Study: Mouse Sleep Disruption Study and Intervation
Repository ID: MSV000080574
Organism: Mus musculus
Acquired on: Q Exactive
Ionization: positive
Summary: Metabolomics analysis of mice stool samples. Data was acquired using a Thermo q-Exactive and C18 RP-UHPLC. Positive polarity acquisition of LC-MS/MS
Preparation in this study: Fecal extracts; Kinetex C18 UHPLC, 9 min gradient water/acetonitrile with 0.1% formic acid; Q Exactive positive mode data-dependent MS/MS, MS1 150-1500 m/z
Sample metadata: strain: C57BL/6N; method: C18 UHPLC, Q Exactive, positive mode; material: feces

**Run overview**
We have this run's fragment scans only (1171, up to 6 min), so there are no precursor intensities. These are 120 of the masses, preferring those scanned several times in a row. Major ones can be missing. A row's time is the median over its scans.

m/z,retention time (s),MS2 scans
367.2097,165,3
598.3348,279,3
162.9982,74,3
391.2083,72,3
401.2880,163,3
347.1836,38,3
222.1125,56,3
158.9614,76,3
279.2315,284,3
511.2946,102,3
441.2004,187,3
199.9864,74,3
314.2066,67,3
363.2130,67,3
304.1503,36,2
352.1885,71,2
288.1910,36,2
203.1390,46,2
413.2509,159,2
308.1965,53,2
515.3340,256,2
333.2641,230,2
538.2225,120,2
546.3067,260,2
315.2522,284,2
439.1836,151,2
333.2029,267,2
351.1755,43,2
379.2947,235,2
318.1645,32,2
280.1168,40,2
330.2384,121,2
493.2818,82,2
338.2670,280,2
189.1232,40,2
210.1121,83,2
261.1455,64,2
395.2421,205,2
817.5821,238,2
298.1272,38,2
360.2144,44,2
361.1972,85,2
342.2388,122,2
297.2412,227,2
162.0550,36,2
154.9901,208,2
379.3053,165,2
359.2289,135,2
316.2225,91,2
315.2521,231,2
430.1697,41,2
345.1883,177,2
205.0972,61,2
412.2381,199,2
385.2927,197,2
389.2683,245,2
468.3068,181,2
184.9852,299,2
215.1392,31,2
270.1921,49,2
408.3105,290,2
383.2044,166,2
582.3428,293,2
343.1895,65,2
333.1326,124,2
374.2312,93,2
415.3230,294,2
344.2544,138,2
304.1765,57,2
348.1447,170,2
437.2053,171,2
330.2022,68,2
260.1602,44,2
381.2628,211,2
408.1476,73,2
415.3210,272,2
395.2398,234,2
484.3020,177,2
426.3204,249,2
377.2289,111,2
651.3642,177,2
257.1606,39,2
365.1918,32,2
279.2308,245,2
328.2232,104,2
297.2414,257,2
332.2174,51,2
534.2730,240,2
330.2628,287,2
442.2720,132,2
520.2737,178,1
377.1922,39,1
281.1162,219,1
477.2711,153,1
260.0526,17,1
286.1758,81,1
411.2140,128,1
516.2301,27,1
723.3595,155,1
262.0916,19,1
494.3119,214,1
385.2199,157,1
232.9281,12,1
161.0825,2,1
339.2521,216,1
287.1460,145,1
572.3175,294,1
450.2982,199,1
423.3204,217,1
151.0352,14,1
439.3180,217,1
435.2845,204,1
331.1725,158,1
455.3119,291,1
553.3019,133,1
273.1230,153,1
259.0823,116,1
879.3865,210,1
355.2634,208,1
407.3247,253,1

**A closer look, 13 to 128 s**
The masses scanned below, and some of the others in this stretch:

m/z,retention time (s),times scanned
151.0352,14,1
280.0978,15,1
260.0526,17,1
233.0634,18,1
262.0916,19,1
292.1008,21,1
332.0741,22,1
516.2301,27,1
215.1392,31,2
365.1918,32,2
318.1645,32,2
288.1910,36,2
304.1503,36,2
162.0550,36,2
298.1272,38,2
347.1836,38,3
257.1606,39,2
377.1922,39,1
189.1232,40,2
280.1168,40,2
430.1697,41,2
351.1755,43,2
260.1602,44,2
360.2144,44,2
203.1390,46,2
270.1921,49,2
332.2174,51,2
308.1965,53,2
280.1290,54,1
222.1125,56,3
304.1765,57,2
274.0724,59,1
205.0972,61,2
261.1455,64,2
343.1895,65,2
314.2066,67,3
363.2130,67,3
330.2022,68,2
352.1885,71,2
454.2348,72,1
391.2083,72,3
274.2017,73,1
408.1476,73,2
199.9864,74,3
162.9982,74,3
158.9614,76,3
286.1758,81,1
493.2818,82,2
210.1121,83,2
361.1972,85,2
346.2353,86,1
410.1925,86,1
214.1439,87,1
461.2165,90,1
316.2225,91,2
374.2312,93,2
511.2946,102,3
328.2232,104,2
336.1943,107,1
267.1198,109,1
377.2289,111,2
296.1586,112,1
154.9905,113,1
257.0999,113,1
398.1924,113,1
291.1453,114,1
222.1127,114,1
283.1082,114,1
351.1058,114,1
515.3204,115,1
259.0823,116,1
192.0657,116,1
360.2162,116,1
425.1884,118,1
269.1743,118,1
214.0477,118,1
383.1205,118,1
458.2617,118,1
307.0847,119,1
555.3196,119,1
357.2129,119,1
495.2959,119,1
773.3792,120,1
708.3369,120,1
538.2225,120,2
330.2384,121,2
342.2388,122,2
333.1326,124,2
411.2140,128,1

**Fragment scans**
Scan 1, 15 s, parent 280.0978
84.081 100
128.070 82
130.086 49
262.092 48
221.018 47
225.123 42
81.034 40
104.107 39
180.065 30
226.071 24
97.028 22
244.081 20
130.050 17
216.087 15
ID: Small ions: 130.050 C5H8NO3+, 104.107 C5H14NO+, 84.081 C5H10N+. Formula: undetermined. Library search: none.

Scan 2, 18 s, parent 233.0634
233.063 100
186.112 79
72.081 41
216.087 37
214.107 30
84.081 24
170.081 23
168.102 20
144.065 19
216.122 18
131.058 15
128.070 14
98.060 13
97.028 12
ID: Formula: undetermined. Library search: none.

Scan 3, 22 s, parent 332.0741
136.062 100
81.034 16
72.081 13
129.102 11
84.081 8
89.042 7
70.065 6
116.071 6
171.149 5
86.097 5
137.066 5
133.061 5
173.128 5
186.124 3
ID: Likely Deoxyadenosine monophosphate, Nc1ncnc2c1ncn2C1CC(O)C(COP(=O)(O)O)O1 or a close isomer (C10H14N5O6P, [M+H]+).
Peak formulas, by exact mass: 133.061 C4H9N2O3+ (C6H6N3O3P lost); 129.102 C6H13N2O+; 116.071 C5H10NO2+; 86.097 C5H12N+; 84.081 C5H10N+; 81.034 C5H5O+; 72.081 C4H10N+; 70.065 C4H8N+
Candidates for C10H14N5O6P [M+H]+, with the chance of each: Deoxyadenosine monophosphate, Nc1ncnc2c1ncn2C1CC(O)C(COP(=O)(O)O)O1, p=0.37; Nc1ncnc2c1ncn2C1CC(OP(=O)(O)O)C(CO)O1, p=0.09; oxetanocin A 4-(dihydrogen phosphate), Nc1ncnc2c1ncn2C1OC(COP(=O)(O)O)C1CO, p=0.04; none of these, p=0.50

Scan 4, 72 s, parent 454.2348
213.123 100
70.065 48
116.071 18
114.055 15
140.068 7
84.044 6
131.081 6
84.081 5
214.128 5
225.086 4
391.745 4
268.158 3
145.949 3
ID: Small ions: 116.071 C5H10NO2+, 114.055 C5H8NO2+, 84.081 C5H10N+, 84.044 C4H6NO+, 70.065 C4H8N+. Formula: undetermined. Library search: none.

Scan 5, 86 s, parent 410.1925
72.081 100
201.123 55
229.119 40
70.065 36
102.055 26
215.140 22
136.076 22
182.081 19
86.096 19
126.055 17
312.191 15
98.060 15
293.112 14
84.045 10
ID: C19H28N3O7+; most likely C19H27N3O7 as [M+H]+. No structure assigned.
Peak formulas, by exact mass: 312.191 C15H26N3O4+ (C4H2O3 lost); 293.112 C14H17N2O5+ (C5H11NO2 lost); 229.119 C10H17N2O4+ (C9H11NO3 lost); 215.140 C10H19N2O3+ (C9H9NO4 lost); 201.123 C9H17N2O3+; 182.081 C9H12NO3+; 136.076 C8H10NO+; 126.055 C6H8NO2+; 102.055 C4H8NO2+; 98.060 C5H8NO+; 86.096 C5H12N+; 84.045 C4H6NO+; 72.081 C4H10N+; 70.065 C4H8N+
Candidates for C19H27N3O7 [M+H]+, with the chance of each: Val-Glu-Tyr, CC(C)C(N)C(=O)NC(CCC(=O)O)C(=O)NC(Cc1ccc(O)cc1)C(=O)O, p=0.48; Glu-Val-Tyr, CC(C)C(NC(=O)C(N)CCC(=O)O)C(=O)NC(Cc1ccc(O)cc1)C(=O)O, p=0.08; none of these, p=0.44

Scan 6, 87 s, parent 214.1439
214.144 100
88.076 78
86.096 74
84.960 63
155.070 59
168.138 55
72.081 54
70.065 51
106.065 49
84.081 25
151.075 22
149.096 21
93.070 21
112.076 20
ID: C11H20NO3+; most likely C11H19NO3 as [M+H]+. No structure assigned.
Peak formulas, by exact mass: 214.144 precursor; 168.138 C10H18NO+ (CH2O2 lost); 155.070 C8H11O3+ (C3H9N lost); 151.075 C9H11O2+; 149.096 C10H13O+; 112.076 C6H10NO+ (C5H10O2 lost); 106.065 C7H8N+; 93.070 C7H9+ (C4H11NO3 lost); 88.076 C4H10NO+ (C7H10O2 lost); 86.096 C5H12N+ (C6H8O3 lost); 84.081 C5H10N+ (C6H10O3 lost); 72.081 C4H10N+ (C7H10O3 lost); 70.065 C4H8N+ (C7H12O3 lost)

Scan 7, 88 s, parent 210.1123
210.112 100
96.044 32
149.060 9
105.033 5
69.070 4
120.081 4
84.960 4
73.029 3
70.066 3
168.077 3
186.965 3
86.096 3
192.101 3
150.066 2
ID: The ion is C11H16NO3+.
Peak formulas, by exact mass: 210.112 precursor; 192.101 C11H14NO2+ (H2O lost); 149.060 C9H9O2+ (C2H7NO lost); 120.081 C8H10N+ (C3H6O3 lost); 105.033 C7H5O+ (C4H11NO2 lost); 96.044 C5H6NO+ (C6H10O2 lost); 86.096 C5H12N+ (C6H4O3 lost); 73.029 C3H5O2+ (C8H11NO lost); 70.066 C4H8N+ (C7H8O3 lost); 69.070 C5H9+ (C6H7NO3 lost)

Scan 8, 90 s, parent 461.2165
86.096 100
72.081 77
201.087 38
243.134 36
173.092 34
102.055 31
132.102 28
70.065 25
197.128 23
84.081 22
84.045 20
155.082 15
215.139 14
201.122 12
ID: Tentative composition C26H29N4O4+. Another ion of the same compound would help confirm this.
Peak formulas, by exact mass: 243.134 C11H19N2O4+; 215.139 C10H19N2O3+; 201.122 C9H17N2O3+; 201.087 C8H13N2O4+; 197.128 C10H17N2O2+; 173.092 C7H13N2O3+; 155.082 C7H11N2O2+; 132.102 C6H14NO2+; 102.055 C4H8NO2+; 86.096 C5H12N+; 84.081 C5H10N+; 84.045 C4H6NO+; 72.081 C4H10N+; 70.065 C4H8N+

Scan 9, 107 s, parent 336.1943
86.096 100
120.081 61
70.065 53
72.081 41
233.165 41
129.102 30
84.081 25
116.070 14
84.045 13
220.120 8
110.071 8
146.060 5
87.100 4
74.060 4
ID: [M+H]+ of C17H25N3O4; a weak lead is Phe-Leu-Gly, CC(C)CC(NC(=O)C(N)Cc1ccccc1)C(=O)NCC(=O)O or something close to it.
Peak formulas, by exact mass: 233.165 C14H21N2O+ (C3H5NO3 lost); 146.060 C9H8NO+ (C8H18N2O3 lost); 129.102 C6H13N2O+; 120.081 C8H10N+; 116.070 C5H10NO2+; 110.071 C5H8N3+; 86.096 C5H12N+; 84.081 C5H10N+; 84.045 C4H6NO+; 74.060 C3H8NO+; 72.081 C4H10N+; 70.065 C4H8N+

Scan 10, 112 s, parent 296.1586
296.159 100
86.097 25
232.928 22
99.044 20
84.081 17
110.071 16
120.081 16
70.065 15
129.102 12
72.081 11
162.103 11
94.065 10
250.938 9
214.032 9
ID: Tentative composition C14H22N3O4+. This scan alone may not settle the call.
Peak formulas, by exact mass: 296.159 precursor; 162.103 C9H12N3+ (C5H10O4 lost); 129.102 C6H13N2O+ (C8H9NO3 lost); 120.081 C8H10N+ (C6H12N2O4 lost); 110.071 C5H8N3+ (C9H14O4 lost); 99.044 C5H7O2+ (C9H15N3O2 lost); 94.065 C6H8N+; 86.097 C5H12N+; 84.081 C5H10N+; 72.081 C4H10N+; 70.065 C4H8N+
Candidates for C14H18N2O4 [M+NH4]+, with the chance of each: tyrosyl-proline, NC(Cc1ccc(O)cc1)C(=O)N1CCCC1C(=O)O, p=0.12; prolyltyrosine, O=C(O)C(Cc1ccc(O)cc1)NC(=O)C1CCCN1, p=0.04; none of these, p=0.84

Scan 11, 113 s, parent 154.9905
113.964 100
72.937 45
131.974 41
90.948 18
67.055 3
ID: Likely inorganic or metal-containing ion.

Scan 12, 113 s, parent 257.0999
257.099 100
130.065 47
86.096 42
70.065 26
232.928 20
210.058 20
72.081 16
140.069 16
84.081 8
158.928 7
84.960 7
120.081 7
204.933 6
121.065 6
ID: Small ions: 130.065 C9H8N+, 120.081 C8H10N+, 86.096 C5H12N+, 84.081 C5H10N+, 72.081 C4H10N+, 70.065 C4H8N+. Formula: undetermined. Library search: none.

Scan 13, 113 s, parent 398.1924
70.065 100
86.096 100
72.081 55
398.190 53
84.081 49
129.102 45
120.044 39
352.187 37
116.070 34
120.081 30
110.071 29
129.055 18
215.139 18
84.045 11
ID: Tentative composition C18H28N3O7+.
Peak formulas, by exact mass: 398.190 precursor; 352.187 C17H26N3O5+ (CH2O2 lost); 215.139 C10H19N2O3+ (C8H9NO4 lost); 129.102 C6H13N2O+; 129.055 C6H9O3+; 120.081 C8H10N+; 120.044 C7H6NO+; 116.070 C5H10NO2+; 110.071 C5H8N3+; 86.096 C5H12N+; 84.081 C5H10N+; 84.045 C4H6NO+; 72.081 C4H10N+; 70.065 C4H8N+

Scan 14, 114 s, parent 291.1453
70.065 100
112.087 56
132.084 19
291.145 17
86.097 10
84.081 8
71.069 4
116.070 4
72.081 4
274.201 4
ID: Small ions: 86.097 C5H12N+, 84.081 C5H10N+, 70.065 C4H8N+. Candidate ion formulas, none certain: C14H19N4O3+ 0.20. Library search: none.

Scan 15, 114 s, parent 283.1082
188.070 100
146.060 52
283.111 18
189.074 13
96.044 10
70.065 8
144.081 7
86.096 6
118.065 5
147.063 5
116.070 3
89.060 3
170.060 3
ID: Tentative composition C16H15N2O3+. This scan alone may not settle the call.
Peak formulas, by exact mass: 188.070 C11H10NO2+ (C5H5NO lost); 146.060 C9H8NO+ (C7H7NO2 lost); 144.081 C10H10N+ (C6H5NO3 lost); 118.065 C8H8N+ (C8H7NO3 lost); 96.044 C5H6NO+ (C11H9NO2 lost); 70.065 C4H8N+
Candidates for C16H15N2O3 [M]+, with the chance of each: O=C(O)C(Cc1c[nH]c2ccccc12)[n+]1cccc(O)c1 (in silico), p=0.18; none of these, p=0.82

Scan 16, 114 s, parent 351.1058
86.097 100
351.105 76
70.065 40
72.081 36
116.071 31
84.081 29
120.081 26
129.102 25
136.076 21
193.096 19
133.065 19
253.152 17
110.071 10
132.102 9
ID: Small ions: 120.081 C8H10N+, 116.071 C5H10NO2+, 86.097 C5H12N+, 84.081 C5H10N+, 72.081 C4H10N+, 70.065 C4H8N+. Candidate ion formulas, none certain: C11H20N4O7P+ 0.12. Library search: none.

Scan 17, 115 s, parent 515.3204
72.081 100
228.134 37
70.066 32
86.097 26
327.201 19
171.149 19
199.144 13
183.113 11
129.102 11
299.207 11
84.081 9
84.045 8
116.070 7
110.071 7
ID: Tentative composition C23H43N6O7+. The call may need more than this one scan.
Peak formulas, by exact mass: 299.207 C14H27N4O3+; 228.134 C10H18N3O3+; 199.144 C10H19N2O2+; 183.113 C9H15N2O2+; 171.149 C9H19N2O+; 129.102 C6H13N2O+; 116.070 C5H10NO2+; 110.071 C5H8N3+; 86.097 C5H12N+; 84.081 C5H10N+; 84.045 C4H6NO+; 72.081 C4H10N+; 70.066 C4H8N+

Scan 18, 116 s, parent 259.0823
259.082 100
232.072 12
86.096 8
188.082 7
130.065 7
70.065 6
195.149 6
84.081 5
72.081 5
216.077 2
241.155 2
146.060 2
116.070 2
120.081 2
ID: Tentative composition C12H11N4O3+.

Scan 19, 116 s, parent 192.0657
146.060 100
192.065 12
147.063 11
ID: [M+H]+ of C10H9NO3; best candidate, uncertain: 5-hydroxyindole-3-acetic acid, O=C(O)Cc1c[nH]c2ccc(O)cc12.
Peak formulas, by exact mass: 192.065 precursor; 146.060 C9H8NO+ (CH2O2 lost)
Candidates for C10H9NO3 [M+H]+, with the chance of each: 5-hydroxyindole-3-acetic acid, O=C(O)Cc1c[nH]c2ccc(O)cc12, p=0.52; (2-oxo-2,3-dihydro-1H-indol-3-yl)acetic acid, O=C(O)CC1C(O)=Nc2ccccc21, p=0.04; none of these, p=0.44

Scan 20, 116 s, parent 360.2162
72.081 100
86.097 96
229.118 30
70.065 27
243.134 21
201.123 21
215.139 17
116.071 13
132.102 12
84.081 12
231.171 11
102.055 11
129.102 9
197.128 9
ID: Small ions: 116.071 C5H10NO2+, 102.055 C4H8NO2+, 86.097 C5H12N+, 84.081 C5H10N+, 72.081 C4H10N+, 70.065 C4H8N+. Formula: undetermined. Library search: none.

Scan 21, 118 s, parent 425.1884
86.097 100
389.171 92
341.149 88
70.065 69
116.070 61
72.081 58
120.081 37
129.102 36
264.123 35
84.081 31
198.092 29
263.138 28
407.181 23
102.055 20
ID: C20H29N2O8+; most likely C20H28N2O8 as [M+H]+. No structure assigned. Class: Carboxylic acids and derivatives.
Peak formulas, by exact mass: 407.181 C20H27N2O7+ (H2O lost); 389.171 C20H25N2O6+ (2 H2O lost); 341.149 C19H21N2O4+; 264.123 C14H18NO4+ (C6H11NO4 lost); 263.138 C14H19N2O3+ (C6H10O5 lost); 198.092 C13H12NO+; 129.102 C6H13N2O+; 120.081 C8H10N+; 116.070 C5H10NO2+; 102.055 C4H8NO2+; 86.097 C5H12N+; 84.081 C5H10N+; 72.081 C4H10N+; 70.065 C4H8N+
Candidates for C20H28N2O8 [M+H]+, with the chance of each: O=C(CNC(Cc1ccccc1)C(=O)N1CCCC1C(=O)O)C(O)C(O)C(O)CO (in silico), p=0.12; O=C(O)C1CCCN1C(=O)C(Cc1ccccc1)NCC1(O)OC(CO)C(O)C1O (in silico), p=0.04; none of these, p=0.84

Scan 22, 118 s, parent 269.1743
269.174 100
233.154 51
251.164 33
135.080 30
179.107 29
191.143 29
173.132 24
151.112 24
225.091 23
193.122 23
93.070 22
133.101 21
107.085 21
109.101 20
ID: Mass differences fit H2O to 251.164, 2 H2O to 233.154. Small ions: 133.101 C10H13+, 109.101 C8H13+, 107.085 C8H11+, 93.070 C7H9+. Formula: undetermined. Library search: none.

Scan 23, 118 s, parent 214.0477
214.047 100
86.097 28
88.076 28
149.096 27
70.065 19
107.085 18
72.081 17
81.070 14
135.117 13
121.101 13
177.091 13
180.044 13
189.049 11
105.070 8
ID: Elutes with scan 19, and together they fit one molecule, C10H9NO3, as [M+H]+ there and [M+Na]+ here. That would make the ion C10H9NNaO3+.

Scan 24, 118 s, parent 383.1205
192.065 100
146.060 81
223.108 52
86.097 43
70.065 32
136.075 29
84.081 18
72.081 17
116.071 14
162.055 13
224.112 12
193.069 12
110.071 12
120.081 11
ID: Possibly a dimer of the ion at 192.065. Small ions: 120.081 C8H10N+, 116.071 C5H10NO2+, 86.097 C5H12N+, 84.081 C5H10N+, 72.081 C4H10N+, 70.065 C4H8N+. Formula: undetermined. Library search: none.

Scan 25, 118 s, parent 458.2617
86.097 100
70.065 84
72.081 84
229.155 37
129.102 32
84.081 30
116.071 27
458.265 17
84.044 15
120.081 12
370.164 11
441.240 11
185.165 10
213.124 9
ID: Tentative composition C20H36N5O7+. This scan alone may not settle the call.
Peak formulas, by exact mass: 458.265 precursor; 229.155 C11H21N2O3+; 213.124 C10H17N2O3+; 185.165 C10H21N2O+; 129.102 C6H13N2O+; 120.081 C8H10N+; 116.071 C5H10NO2+; 86.097 C5H12N+; 84.081 C5H10N+; 84.044 C4H6NO+; 72.081 C4H10N+; 70.065 C4H8N+

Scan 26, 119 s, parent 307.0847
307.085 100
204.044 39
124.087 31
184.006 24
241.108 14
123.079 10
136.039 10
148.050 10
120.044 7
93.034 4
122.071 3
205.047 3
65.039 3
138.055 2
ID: [M+H]+ of C13H14N4O3S, probably Cc1cc(C)nc(NS(=O)(=O)c2ccc(NC=O)cc2)n1. Class: Benzene and substituted derivatives.
Peak formulas, by exact mass: 307.085 precursor; 241.108 C13H13N4O+ (H2O2S lost); 204.044 C6H10N3O3S+ (C7H5N lost); 184.006 C7H6NO3S+ from *S(=O)(=O)c1ccc(NC=O)cc1; 148.050 C7H6N3O+ (C6H9NO2S lost); 138.055 C7H8NO2+ (C6H7N3OS lost); 136.039 C7H6NO2+ (C6H9N3OS lost); 124.087 C6H10N3+ from *Nc1nc(C)cc(C)n1; 122.071 C6H8N3+ from *Nc1nc(C)cc(C)n1; 120.044 C7H6NO+ from *c1ccc(NC=O)cc1; 93.034 C6H5O+; 65.039 C5H5+
Candidates for C13H14N4O3S [M+H]+, with the chance of each: Cc1cc(C)nc(NS(=O)(=O)c2ccc(NC=O)cc2)n1, p=0.73; none of these, p=0.27

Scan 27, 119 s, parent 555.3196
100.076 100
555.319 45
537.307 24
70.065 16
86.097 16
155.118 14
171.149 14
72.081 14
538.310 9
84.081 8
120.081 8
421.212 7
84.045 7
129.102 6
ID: C30H43N4O6+; most likely C30H42N4O6 as [M+H]+. No structure assigned. This scan alone may not settle the call.
Peak formulas, by exact mass: 555.319 precursor; 537.307 C30H41N4O5+ (H2O lost); 421.212 C25H29N2O4+ (C5H14N2O2 lost); 171.149 C9H19N2O+; 155.118 C8H15N2O+; 129.102 C6H13N2O+; 120.081 C8H10N+; 100.076 C5H10NO+; 86.097 C5H12N+; 84.081 C5H10N+; 84.045 C4H6NO+; 72.081 C4H10N+; 70.065 C4H8N+

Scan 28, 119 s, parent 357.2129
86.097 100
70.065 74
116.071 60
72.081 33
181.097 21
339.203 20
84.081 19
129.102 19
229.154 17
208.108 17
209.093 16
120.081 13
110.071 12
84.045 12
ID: [M+H]+ of C16H28N4O5; a weak lead is Gln-Leu-Pro, CC(C)CC(NC(=O)C(N)CCC(N)=O)C(=O)N1CCCC1C(=O)O or something close to it.
Peak formulas, by exact mass: 339.203 C16H27N4O4+ (H2O lost); 229.154 C11H21N2O3+ (C5H8N2O2 lost); 209.093 C10H13N2O3+ (C6H16N2O2 lost); 208.108 C10H14N3O2+ (C6H15NO3 lost); 181.097 C9H13N2O2+ (C7H16N2O3 lost); 129.102 C6H13N2O+; 120.081 C8H10N+; 116.071 C5H10NO2+; 110.071 C5H8N3+; 86.097 C5H12N+; 84.081 C5H10N+; 84.045 C4H6NO+; 72.081 C4H10N+; 70.065 C4H8N+

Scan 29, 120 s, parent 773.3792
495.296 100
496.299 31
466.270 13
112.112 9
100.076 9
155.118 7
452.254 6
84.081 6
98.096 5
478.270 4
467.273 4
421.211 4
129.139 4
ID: Small ions: 112.112 C7H14N+, 84.081 C5H10N+. Formula: undetermined. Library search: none.

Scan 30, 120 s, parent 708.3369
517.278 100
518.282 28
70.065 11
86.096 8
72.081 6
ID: Small ions: 86.096 C5H12N+, 72.081 C4H10N+, 70.065 C4H8N+. Formula: undetermined. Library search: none.

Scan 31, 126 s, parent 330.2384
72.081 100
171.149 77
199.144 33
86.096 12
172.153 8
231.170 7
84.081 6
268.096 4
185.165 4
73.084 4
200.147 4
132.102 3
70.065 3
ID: C16H32N3O4+; most likely C16H31N3O4 as [M+H]+. No structure assigned.
Peak formulas, by exact mass: 231.170 C11H23N2O3+ (C5H9NO lost); 199.144 C10H19N2O2+ (C6H13NO2 lost); 171.149 C9H19N2O+ (C7H13NO3 lost); 86.096 C5H12N+; 84.081 C5H10N+; 72.081 C4H10N+
Candidates for C16H31N3O4 [M+H]+, with the chance of each: Val-Val-Leu, CC(C)CC(NC(=O)C(NC(=O)C(N)C(C)C)C(C)C)C(=O)O, p=0.29; Val-Val-Ile, CCC(C)C(NC(=O)C(NC(=O)C(N)C(C)C)C(C)C)C(=O)O, p=0.18; none of these, p=0.53

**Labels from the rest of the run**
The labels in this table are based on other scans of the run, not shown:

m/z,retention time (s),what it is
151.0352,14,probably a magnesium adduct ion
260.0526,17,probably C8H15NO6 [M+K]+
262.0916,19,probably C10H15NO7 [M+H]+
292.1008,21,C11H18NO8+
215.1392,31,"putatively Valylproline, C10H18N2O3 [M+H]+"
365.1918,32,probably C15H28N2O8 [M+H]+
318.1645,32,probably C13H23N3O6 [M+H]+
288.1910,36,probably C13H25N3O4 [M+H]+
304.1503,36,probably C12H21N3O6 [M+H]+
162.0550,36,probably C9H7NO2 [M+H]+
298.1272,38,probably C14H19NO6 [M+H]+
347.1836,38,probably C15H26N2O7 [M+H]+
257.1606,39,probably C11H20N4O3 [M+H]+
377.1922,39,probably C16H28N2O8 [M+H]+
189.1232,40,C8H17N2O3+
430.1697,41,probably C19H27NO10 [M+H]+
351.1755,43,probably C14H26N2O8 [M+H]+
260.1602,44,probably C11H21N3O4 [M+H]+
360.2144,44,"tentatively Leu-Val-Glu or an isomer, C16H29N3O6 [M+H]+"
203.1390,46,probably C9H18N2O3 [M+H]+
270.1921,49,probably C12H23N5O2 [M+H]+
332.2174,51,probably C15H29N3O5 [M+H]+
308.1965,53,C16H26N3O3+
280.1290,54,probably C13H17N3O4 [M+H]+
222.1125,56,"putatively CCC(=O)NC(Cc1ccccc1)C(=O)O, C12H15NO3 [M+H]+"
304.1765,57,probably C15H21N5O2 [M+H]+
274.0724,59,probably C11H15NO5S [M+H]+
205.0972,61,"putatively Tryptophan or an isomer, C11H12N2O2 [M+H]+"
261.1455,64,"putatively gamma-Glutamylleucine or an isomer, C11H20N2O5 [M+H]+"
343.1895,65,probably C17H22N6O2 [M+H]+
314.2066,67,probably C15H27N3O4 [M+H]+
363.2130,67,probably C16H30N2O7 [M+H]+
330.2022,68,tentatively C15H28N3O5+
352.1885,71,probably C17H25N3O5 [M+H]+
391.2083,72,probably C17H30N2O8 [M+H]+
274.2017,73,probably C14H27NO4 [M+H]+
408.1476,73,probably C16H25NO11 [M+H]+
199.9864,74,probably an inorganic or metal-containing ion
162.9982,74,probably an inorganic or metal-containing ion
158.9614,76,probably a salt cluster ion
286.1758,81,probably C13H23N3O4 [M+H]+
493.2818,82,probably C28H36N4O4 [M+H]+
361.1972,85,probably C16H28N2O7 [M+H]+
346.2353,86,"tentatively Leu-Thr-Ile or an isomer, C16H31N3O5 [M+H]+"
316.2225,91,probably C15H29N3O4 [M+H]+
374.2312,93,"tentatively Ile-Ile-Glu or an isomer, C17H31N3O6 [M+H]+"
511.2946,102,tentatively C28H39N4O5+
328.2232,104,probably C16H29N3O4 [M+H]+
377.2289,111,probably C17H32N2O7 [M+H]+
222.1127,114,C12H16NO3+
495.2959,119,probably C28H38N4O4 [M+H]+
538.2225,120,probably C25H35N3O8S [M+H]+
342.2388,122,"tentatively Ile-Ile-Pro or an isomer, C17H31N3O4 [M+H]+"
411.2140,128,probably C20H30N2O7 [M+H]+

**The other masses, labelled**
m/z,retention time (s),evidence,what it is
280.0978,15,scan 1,not assigned
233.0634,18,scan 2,not assigned
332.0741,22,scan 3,"likely Deoxyadenosine monophosphate or an isomer, C10H14N5O6P [M+H]+"
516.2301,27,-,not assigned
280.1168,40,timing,probably [M+H-H2O]+ of the molecule that gives 298.1272 (C14H19NO6)
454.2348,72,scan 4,not assigned
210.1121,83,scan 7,C11H16NO3+
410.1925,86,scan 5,probably C19H27N3O7 [M+H]+
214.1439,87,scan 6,probably C11H19NO3 [M+H]+
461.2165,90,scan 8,tentatively C26H29N4O4+
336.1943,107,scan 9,"tentatively Phe-Leu-Gly or an isomer, C17H25N3O4 [M+H]+"
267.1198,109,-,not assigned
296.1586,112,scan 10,tentatively C14H22N3O4+
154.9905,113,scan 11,probably an inorganic or metal-containing ion
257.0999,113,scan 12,not assigned
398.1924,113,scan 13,tentatively C18H28N3O7+
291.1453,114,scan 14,not assigned
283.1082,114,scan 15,tentatively C16H15N2O3+
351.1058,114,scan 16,not assigned
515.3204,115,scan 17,tentatively C23H43N6O7+
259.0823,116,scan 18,tentatively C12H11N4O3+
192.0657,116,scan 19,"tentatively 5-hydroxyindole-3-acetic acid, C10H9NO3 [M+H]+"
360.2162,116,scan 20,not assigned
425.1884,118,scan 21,probably C20H28N2O8 [M+H]+
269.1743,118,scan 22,not assigned
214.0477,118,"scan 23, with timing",probably [M+Na]+ of the molecule that gives 192.0657 (tentatively 5-hydroxyindole-3-acetic acid)
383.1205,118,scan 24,not assigned
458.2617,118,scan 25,tentatively C20H36N5O7+
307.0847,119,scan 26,"likely Cc1cc(C)nc(NS(=O)(=O)c2ccc(NC=O)cc2)n1, C13H14N4O3S [M+H]+"
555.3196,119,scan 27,probably C30H42N4O6 [M+H]+
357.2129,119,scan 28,"tentatively Gln-Leu-Pro or an isomer, C16H28N4O5 [M+H]+"
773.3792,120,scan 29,not assigned
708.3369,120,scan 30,not assigned
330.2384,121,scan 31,probably C16H31N3O4 [M+H]+
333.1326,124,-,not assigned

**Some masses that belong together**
- At 38 s, 2 masses probably come from one molecule, C14H19NO6: 298.1272 [M+H]+ and 280.1168 [M+H-H2O]+.
- At 116 s, 2 masses probably come from one molecule, tentatively 5-hydroxyindole-3-acetic acid (C10H9NO3): 192.0657 [M+H]+ and 214.0477 [M+Na]+.